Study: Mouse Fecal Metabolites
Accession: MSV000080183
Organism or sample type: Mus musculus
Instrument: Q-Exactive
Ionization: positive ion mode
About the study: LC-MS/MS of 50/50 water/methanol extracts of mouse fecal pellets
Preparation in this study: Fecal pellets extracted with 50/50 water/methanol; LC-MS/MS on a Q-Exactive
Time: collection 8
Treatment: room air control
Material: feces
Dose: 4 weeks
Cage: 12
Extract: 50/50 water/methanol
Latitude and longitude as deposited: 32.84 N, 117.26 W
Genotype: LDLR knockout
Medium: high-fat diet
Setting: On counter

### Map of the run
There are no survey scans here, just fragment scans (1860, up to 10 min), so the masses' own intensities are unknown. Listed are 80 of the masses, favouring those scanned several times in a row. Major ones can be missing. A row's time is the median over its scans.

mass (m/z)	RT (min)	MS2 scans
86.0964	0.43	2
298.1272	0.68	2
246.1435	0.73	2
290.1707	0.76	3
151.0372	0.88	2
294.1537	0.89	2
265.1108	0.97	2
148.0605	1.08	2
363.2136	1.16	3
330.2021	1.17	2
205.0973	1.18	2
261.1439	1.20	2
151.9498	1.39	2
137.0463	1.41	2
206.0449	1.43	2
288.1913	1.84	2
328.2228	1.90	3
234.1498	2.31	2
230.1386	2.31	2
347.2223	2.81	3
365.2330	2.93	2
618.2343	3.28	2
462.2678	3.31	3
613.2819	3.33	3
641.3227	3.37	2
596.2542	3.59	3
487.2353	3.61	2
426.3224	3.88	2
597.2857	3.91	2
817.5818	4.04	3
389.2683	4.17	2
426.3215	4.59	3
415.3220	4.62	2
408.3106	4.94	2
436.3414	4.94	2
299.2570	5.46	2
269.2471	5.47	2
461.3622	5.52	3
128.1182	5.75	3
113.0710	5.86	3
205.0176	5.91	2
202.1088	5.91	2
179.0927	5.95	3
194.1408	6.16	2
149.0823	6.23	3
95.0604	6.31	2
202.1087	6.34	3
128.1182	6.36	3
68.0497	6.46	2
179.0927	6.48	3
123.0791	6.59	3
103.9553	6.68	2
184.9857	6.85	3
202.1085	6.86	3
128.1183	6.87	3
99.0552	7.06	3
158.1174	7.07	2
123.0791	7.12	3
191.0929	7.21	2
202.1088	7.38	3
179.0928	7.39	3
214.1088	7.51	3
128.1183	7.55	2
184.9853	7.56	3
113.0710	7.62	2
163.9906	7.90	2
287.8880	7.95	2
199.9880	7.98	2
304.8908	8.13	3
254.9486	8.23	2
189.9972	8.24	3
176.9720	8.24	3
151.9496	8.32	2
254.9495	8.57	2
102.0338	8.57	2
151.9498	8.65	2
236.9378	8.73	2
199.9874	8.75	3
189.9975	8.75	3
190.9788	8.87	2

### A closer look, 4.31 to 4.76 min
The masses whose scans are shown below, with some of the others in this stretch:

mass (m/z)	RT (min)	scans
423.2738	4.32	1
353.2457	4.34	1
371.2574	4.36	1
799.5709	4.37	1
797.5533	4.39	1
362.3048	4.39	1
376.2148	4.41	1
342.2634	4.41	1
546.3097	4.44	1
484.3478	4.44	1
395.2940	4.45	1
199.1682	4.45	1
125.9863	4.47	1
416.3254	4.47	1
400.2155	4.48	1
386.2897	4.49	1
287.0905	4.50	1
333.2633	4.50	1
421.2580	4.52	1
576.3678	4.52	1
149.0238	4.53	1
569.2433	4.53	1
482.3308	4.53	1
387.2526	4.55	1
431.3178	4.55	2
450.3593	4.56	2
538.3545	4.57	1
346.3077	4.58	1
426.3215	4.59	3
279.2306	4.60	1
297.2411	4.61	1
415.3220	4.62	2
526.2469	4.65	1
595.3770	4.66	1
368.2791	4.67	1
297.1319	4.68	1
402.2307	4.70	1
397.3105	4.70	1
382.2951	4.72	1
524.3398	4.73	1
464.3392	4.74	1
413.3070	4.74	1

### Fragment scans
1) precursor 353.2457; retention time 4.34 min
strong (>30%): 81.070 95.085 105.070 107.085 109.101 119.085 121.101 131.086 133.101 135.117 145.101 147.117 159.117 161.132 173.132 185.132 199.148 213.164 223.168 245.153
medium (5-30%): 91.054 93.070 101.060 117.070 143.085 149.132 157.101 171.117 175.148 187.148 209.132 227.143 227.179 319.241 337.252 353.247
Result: Ion formula probably C24H33O2+. This scan alone may not settle the call. Confidence 0.75.
Peak assignments:
- 353.247 C24H33O2+ (precursor)
- 245.153 C16H21O2+ loss of C8H12
- 227.179 C17H23+ loss of C7H10O2
- 227.143 C16H19O+ loss of C8H14O
- 223.168 C14H23O2+ loss of C10H10
- 213.164 C16H21+ loss of C8H12O2
- 209.132 C16H17+ loss of C8H16O2
- 199.148 C15H19+ loss of C9H14O2
- 187.148 C14H19+ loss of C10H14O2
- 185.132 C14H17+ loss of C10H16O2
- 175.148 C13H19+ loss of C11H14O2
- 173.132 C13H17+ loss of C11H16O2
- 171.117 C13H15+ loss of C11H18O2
- 161.132 C12H17+ loss of C12H16O2
- 159.117 C12H15+ loss of C12H18O2
- 157.101 C12H13+ loss of C12H20O2
- 149.132 C11H17+
- 147.117 C11H15+
- 145.101 C11H13+
- 143.085 C11H11+
- 135.117 C10H15+
- 133.101 C10H13+
- 131.086 C10H11+
- 121.101 C9H13+
- 119.085 C9H11+
- 117.070 C9H9+
- 109.101 C8H13+
- 107.085 C8H11+
- 105.070 C8H9+
- 101.060 C5H9O2+
- 95.085 C7H11+
- 93.070 C7H9+
- 91.054 C7H7+
- 81.070 C6H9+

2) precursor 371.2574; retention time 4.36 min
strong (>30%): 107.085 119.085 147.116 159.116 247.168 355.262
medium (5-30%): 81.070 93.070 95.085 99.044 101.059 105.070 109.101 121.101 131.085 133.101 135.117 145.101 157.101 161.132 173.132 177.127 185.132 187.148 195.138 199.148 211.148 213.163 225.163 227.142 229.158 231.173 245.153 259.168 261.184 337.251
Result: Composition C24H35O3+; not identified further. Confidence 1.00. Likely class: Steroids and steroid derivatives.
Peak assignments:
- 261.184 C17H25O2+ loss of C7H10O
- 259.168 C17H23O2+ loss of C7H12O
- 247.168 C16H23O2+ loss of C8H12O
- 245.153 C16H21O2+ loss of C8H14O
- 231.173 C16H23O+ loss of C8H12O2
- 229.158 C16H21O+ loss of C8H14O2
- 227.142 C16H19O+ loss of C8H16O2
- 225.163 C17H21+ loss of C7H14O3
- 213.163 C16H21+ loss of C8H14O3
- 211.148 C16H19+ loss of C8H16O3
- 199.148 C15H19+ loss of C9H16O3
- 195.138 C12H19O2+ loss of C12H16O
- 187.148 C14H19+ loss of C10H16O3
- 185.132 C14H17+ loss of C10H18O3
- 177.127 C12H17O+ loss of C12H18O2
- 173.132 C13H17+ loss of C11H18O3
- 161.132 C12H17+
- 159.116 C12H15+
- 157.101 C12H13+
- 147.116 C11H15+
- 145.101 C11H13+
- 135.117 C10H15+
- 133.101 C10H13+
- 131.085 C10H11+
- 121.101 C9H13+
- 119.085 C9H11+
- 109.101 C8H13+
- 107.085 C8H11+
- 105.070 C8H9+
- 101.059 C5H9O2+
- 99.044 C5H7O2+
- 95.085 C7H11+
- 93.070 C7H9+
- 81.070 C6H9+

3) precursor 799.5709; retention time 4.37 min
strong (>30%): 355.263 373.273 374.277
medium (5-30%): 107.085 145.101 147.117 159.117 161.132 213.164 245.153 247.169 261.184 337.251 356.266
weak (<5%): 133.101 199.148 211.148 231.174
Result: Ion formula probably C48H79O9+. This ion alone may not settle the call. Confidence 0.76.
Peak assignments:
- 373.273 C24H37O3+
- 355.263 C24H35O2+
- 337.251 C24H33O+
- 261.184 C17H25O2+
- 247.169 C16H23O2+
- 245.153 C16H21O2+
- 231.174 C16H23O+
- 213.164 C16H21+
- 211.148 C16H19+
- 199.148 C15H19+
- 161.132 C12H17+
- 159.117 C12H15+
- 147.117 C11H15+
- 145.101 C11H13+
- 133.101 C10H13+
- 107.085 C8H11+

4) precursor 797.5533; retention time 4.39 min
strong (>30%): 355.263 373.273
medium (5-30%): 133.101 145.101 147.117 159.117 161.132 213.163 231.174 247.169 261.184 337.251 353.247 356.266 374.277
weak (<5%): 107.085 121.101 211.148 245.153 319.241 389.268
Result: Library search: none. Formula: undetermined. Low-mass fragments fit 161.132 C12H17+, 159.117 C12H15+, 147.117 C11H15+, 145.101 C11H13+, 133.101 C10H13+.

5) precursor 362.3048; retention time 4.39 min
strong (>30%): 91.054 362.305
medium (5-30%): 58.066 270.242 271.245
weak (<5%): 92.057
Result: [M]+ of C23H40NO2; probably C[N+](C)(CCCCCCCCCCCCCC(=O)O)Cc1ccccc1 or a near isomer. Confidence 0.77. Likely class: Benzene and substituted derivatives.
Peak assignments:
- 362.305 C23H40NO2+ (precursor)
- 270.242 C16H32NO2+ loss of C7H8
- 91.054 C7H7+
- 58.066 C3H8N+

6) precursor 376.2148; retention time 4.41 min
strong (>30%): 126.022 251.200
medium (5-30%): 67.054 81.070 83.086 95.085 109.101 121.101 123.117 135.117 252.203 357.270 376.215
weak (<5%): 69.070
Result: A weak lead: FA 16:2;O amide of taurine, C18H33NO5S, [M+H]+. Confidence 0.63.
Peak assignments:
- 376.215 C18H34NO5S+ (precursor)
- 251.200 C16H27O2+ loss of C2H7NO3S
- 135.117 C10H15+
- 126.022 C2H8NO3S+
- 123.117 C9H15+
- 121.101 C9H13+
- 109.101 C8H13+
- 95.085 C7H11+
- 83.086 C6H11+
- 81.070 C6H9+
- 69.070 C5H9+
- 67.054 C5H7+

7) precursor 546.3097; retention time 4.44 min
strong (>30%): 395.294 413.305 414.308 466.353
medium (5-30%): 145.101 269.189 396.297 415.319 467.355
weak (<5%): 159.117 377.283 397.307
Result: Ion formula probably C27H48NO8S+. This scan alone may not settle the call.

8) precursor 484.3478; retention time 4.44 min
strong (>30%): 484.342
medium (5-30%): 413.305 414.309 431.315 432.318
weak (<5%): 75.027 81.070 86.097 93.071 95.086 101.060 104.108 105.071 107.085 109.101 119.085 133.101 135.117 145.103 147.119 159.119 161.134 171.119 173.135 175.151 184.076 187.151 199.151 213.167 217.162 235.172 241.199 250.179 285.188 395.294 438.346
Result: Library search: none. Formula: undetermined. Low-mass fragments fit 135.117 C10H15+, 133.101 C10H13+, 119.085 C9H11+, 109.101 C8H13+, 107.085 C8H11+, 105.071 C8H9+, 104.108 C5H14NO+, 95.086 C7H11+, 93.071 C7H9+, 86.097 C5H12N+, 81.070 C6H9+.

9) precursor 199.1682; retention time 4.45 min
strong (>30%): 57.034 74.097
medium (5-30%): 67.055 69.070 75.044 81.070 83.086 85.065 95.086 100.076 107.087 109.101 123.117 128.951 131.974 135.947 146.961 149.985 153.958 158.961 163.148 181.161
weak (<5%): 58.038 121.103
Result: Likely formula C12H22O2 ([M+H]+, ion C12H23O2+). Confidence 0.88.
Peak assignments:
- 163.148 C12H19+ loss of 2 H2O
- 123.117 C9H15+ loss of C3H8O2
- 109.101 C8H13+ loss of C4H10O2
- 107.087 C8H11+
- 95.086 C7H11+ loss of C5H12O2
- 85.065 C5H9O+ loss of C7H14O
- 83.086 C6H11+ loss of C6H12O2
- 81.070 C6H9+ loss of C6H14O2
- 75.044 C3H7O2+ loss of C9H16
- 69.070 C5H9+ loss of C7H14O2
- 67.055 C5H7+ loss of C7H16O2
- 57.034 C3H5O+ loss of C9H18O

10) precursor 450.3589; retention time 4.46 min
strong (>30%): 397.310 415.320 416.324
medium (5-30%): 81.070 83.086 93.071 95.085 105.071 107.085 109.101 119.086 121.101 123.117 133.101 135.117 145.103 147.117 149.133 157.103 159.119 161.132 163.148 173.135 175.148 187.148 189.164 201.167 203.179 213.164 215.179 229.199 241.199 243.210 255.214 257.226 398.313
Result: Likely formula C27H44O4 ([M+NH4]+, ion C27H48NO4+). Confidence 0.80. Likely class: Steroids and steroid derivatives.
Peak assignments:
- 415.320 C27H43O3+ loss of H2O + NH3
- 397.310 C27H41O2+ loss of 2 H2O + NH3
- 257.226 C19H29+ loss of C8H19NO4
- 243.210 C18H27+
- 215.179 C16H23+
- 213.164 C16H21+
- 203.179 C15H23+
- 189.164 C14H21+
- 187.148 C14H19+
- 175.148 C13H19+
- 163.148 C12H19+
- 161.132 C12H17+
- 149.133 C11H17+
- 147.117 C11H15+
- 135.117 C10H15+
- 133.101 C10H13+
- 123.117 C9H15+
- 121.101 C9H13+
- 119.086 C9H11+
- 109.101 C8H13+
- 107.085 C8H11+
- 95.085 C7H11+
- 93.071 C7H9+
- 83.086 C6H11+
- 81.070 C6H9+

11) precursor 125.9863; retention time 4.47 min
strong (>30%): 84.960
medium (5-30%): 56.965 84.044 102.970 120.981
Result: Reads as calcium adduct ion (CaC3H4NO2+). Confidence 0.65.

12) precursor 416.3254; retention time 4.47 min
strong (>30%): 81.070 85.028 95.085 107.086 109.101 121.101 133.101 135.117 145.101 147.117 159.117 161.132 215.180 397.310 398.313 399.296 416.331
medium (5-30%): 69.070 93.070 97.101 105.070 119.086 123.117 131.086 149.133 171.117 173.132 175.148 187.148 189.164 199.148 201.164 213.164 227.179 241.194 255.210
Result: Likely formula C27H46O5 ([M+H-2H2O]+, ion C27H43O3+). Confidence 0.77. Likely class: Steroids and steroid derivatives. What was isolated is the M+1 isotope of that ion.

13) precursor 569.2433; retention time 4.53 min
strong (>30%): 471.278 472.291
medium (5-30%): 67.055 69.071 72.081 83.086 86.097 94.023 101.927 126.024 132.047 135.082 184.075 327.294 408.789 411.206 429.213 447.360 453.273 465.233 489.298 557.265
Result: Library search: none. Formula: undetermined. Low-mass fragments fit 135.082 C9H11O+, 86.097 C5H12N+, 83.086 C6H11+, 72.081 C4H10N+, 69.071 C5H9+, 67.055 C5H7+.

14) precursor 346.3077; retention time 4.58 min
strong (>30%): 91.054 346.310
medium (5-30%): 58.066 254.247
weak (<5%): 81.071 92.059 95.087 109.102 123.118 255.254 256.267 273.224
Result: [M]+ of C23H40NO; a weak lead is CC(=O)CCCCCCCCCCCC[N+](C)(C)Cc1ccccc1 or something close to it. Confidence 0.69. Likely class: Benzene and substituted derivatives.
Peak assignments:
- 346.310 C23H40NO+ (precursor)
- 254.247 C16H32NO+ loss of C7H8
- 95.087 C7H11+
- 91.054 C7H7+
- 81.071 C6H9+
- 58.066 C3H8N+

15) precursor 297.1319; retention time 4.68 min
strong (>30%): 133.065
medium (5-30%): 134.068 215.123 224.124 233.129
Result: Likely formula C15H20O6 ([M+H]+, ion C15H21O6+). Confidence 0.90.
Peak assignments:
- 133.065 C9H9O+ loss of C6H12O5

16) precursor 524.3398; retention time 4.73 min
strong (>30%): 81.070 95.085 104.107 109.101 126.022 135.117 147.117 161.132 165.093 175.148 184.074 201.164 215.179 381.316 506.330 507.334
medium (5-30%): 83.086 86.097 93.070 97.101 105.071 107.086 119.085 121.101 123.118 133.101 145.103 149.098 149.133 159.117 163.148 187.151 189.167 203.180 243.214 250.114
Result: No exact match. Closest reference: 3-hydroxy-5-cholestenoic acid, CC(CCCC(C)C1CCC2C3CC=C4CC(O)CCC4(C)C3CCC12C)C(=O)O ([M+H]+ 417.3363), shifted by +107.0041 (+C2H5NO2S). Likely C29H49NO5S, observed as [M+H]+. The formula is firmer than the structure.
Peak assignments:
- 506.330 C29H48NO4S+ loss of H2O
- 381.316 C27H41O+
- 243.214 C15H31S+
- 215.179 C16H23+
- 203.180 C15H23+
- 201.164 C15H21+
- 189.167 C11H25S+
- 187.151 C11H23S+
- 175.148 C13H19+
- 163.148 C12H19+
- 161.132 C12H17+
- 159.117 C12H15+
- 149.133 C11H17+
- 147.117 C11H15+
- 135.117 C10H15+
- 133.101 C10H13+
- 121.101 C9H13+
- 119.085 C9H11+
- 109.101 C8H13+
- 107.086 C8H11+
- 105.071 C8H9+
- 97.101 C7H13+
- 95.085 C7H11+
- 93.070 C7H9+
- 83.086 C6H11+
- 81.070 C6H9+

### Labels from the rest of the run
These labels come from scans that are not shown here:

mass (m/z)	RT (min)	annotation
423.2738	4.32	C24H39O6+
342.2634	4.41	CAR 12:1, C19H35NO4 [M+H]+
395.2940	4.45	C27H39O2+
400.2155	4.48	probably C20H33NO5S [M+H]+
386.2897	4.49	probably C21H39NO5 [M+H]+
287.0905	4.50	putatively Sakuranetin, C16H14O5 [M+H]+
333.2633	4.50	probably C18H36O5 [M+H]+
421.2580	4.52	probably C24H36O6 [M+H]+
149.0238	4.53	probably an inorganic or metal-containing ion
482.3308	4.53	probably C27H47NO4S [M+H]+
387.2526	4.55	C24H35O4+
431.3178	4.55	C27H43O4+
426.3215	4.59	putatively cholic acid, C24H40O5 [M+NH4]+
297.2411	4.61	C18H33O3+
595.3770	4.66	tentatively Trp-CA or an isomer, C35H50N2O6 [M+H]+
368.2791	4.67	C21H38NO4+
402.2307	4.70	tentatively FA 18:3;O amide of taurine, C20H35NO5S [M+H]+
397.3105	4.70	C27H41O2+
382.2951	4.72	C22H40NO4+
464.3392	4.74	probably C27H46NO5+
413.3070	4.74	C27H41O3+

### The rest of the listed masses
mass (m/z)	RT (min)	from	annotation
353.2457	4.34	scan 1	tentatively C24H33O2+
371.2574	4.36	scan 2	C24H35O3+
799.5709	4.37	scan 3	tentatively C48H79O9+
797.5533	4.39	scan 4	unknown
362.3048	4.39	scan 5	likely C[N+](C)(CCCCCCCCCCCCCC(=O)O)Cc1ccccc1 or an isomer, C23H40NO2 [M]+
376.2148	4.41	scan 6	tentatively FA 16:2;O amide of taurine, C18H33NO5S [M+H]+
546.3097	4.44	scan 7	tentatively C27H48NO8S+
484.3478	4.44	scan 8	unknown
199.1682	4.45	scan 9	probably C12H22O2 [M+H]+
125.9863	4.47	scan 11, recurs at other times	probably a calcium adduct ion (perhaps background, or a peak's tail)
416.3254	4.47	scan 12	perhaps an isotope peak of C27H43O3+
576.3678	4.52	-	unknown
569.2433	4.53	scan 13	unknown
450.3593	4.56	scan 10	probably C27H44O4 [M+NH4]+
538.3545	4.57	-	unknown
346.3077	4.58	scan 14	tentatively CC(=O)CCCCCCCCCCCC[N+](C)(C)Cc1ccccc1 or an isomer, C23H40NO [M]+, usually a lab contaminant
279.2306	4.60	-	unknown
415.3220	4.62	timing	probably [M+H-H2O]+ of the molecule that gives 450.3593 (C27H44O4)
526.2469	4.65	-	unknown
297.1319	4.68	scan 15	probably C15H20O6 [M+H]+
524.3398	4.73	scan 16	probably C29H49NO5S [M+H]+

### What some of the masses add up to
- At 4.56 min, 2 masses probably come from one molecule, C27H44O4: 450.3593 [M+NH4]+ and 415.3220 [M+H-H2O]+.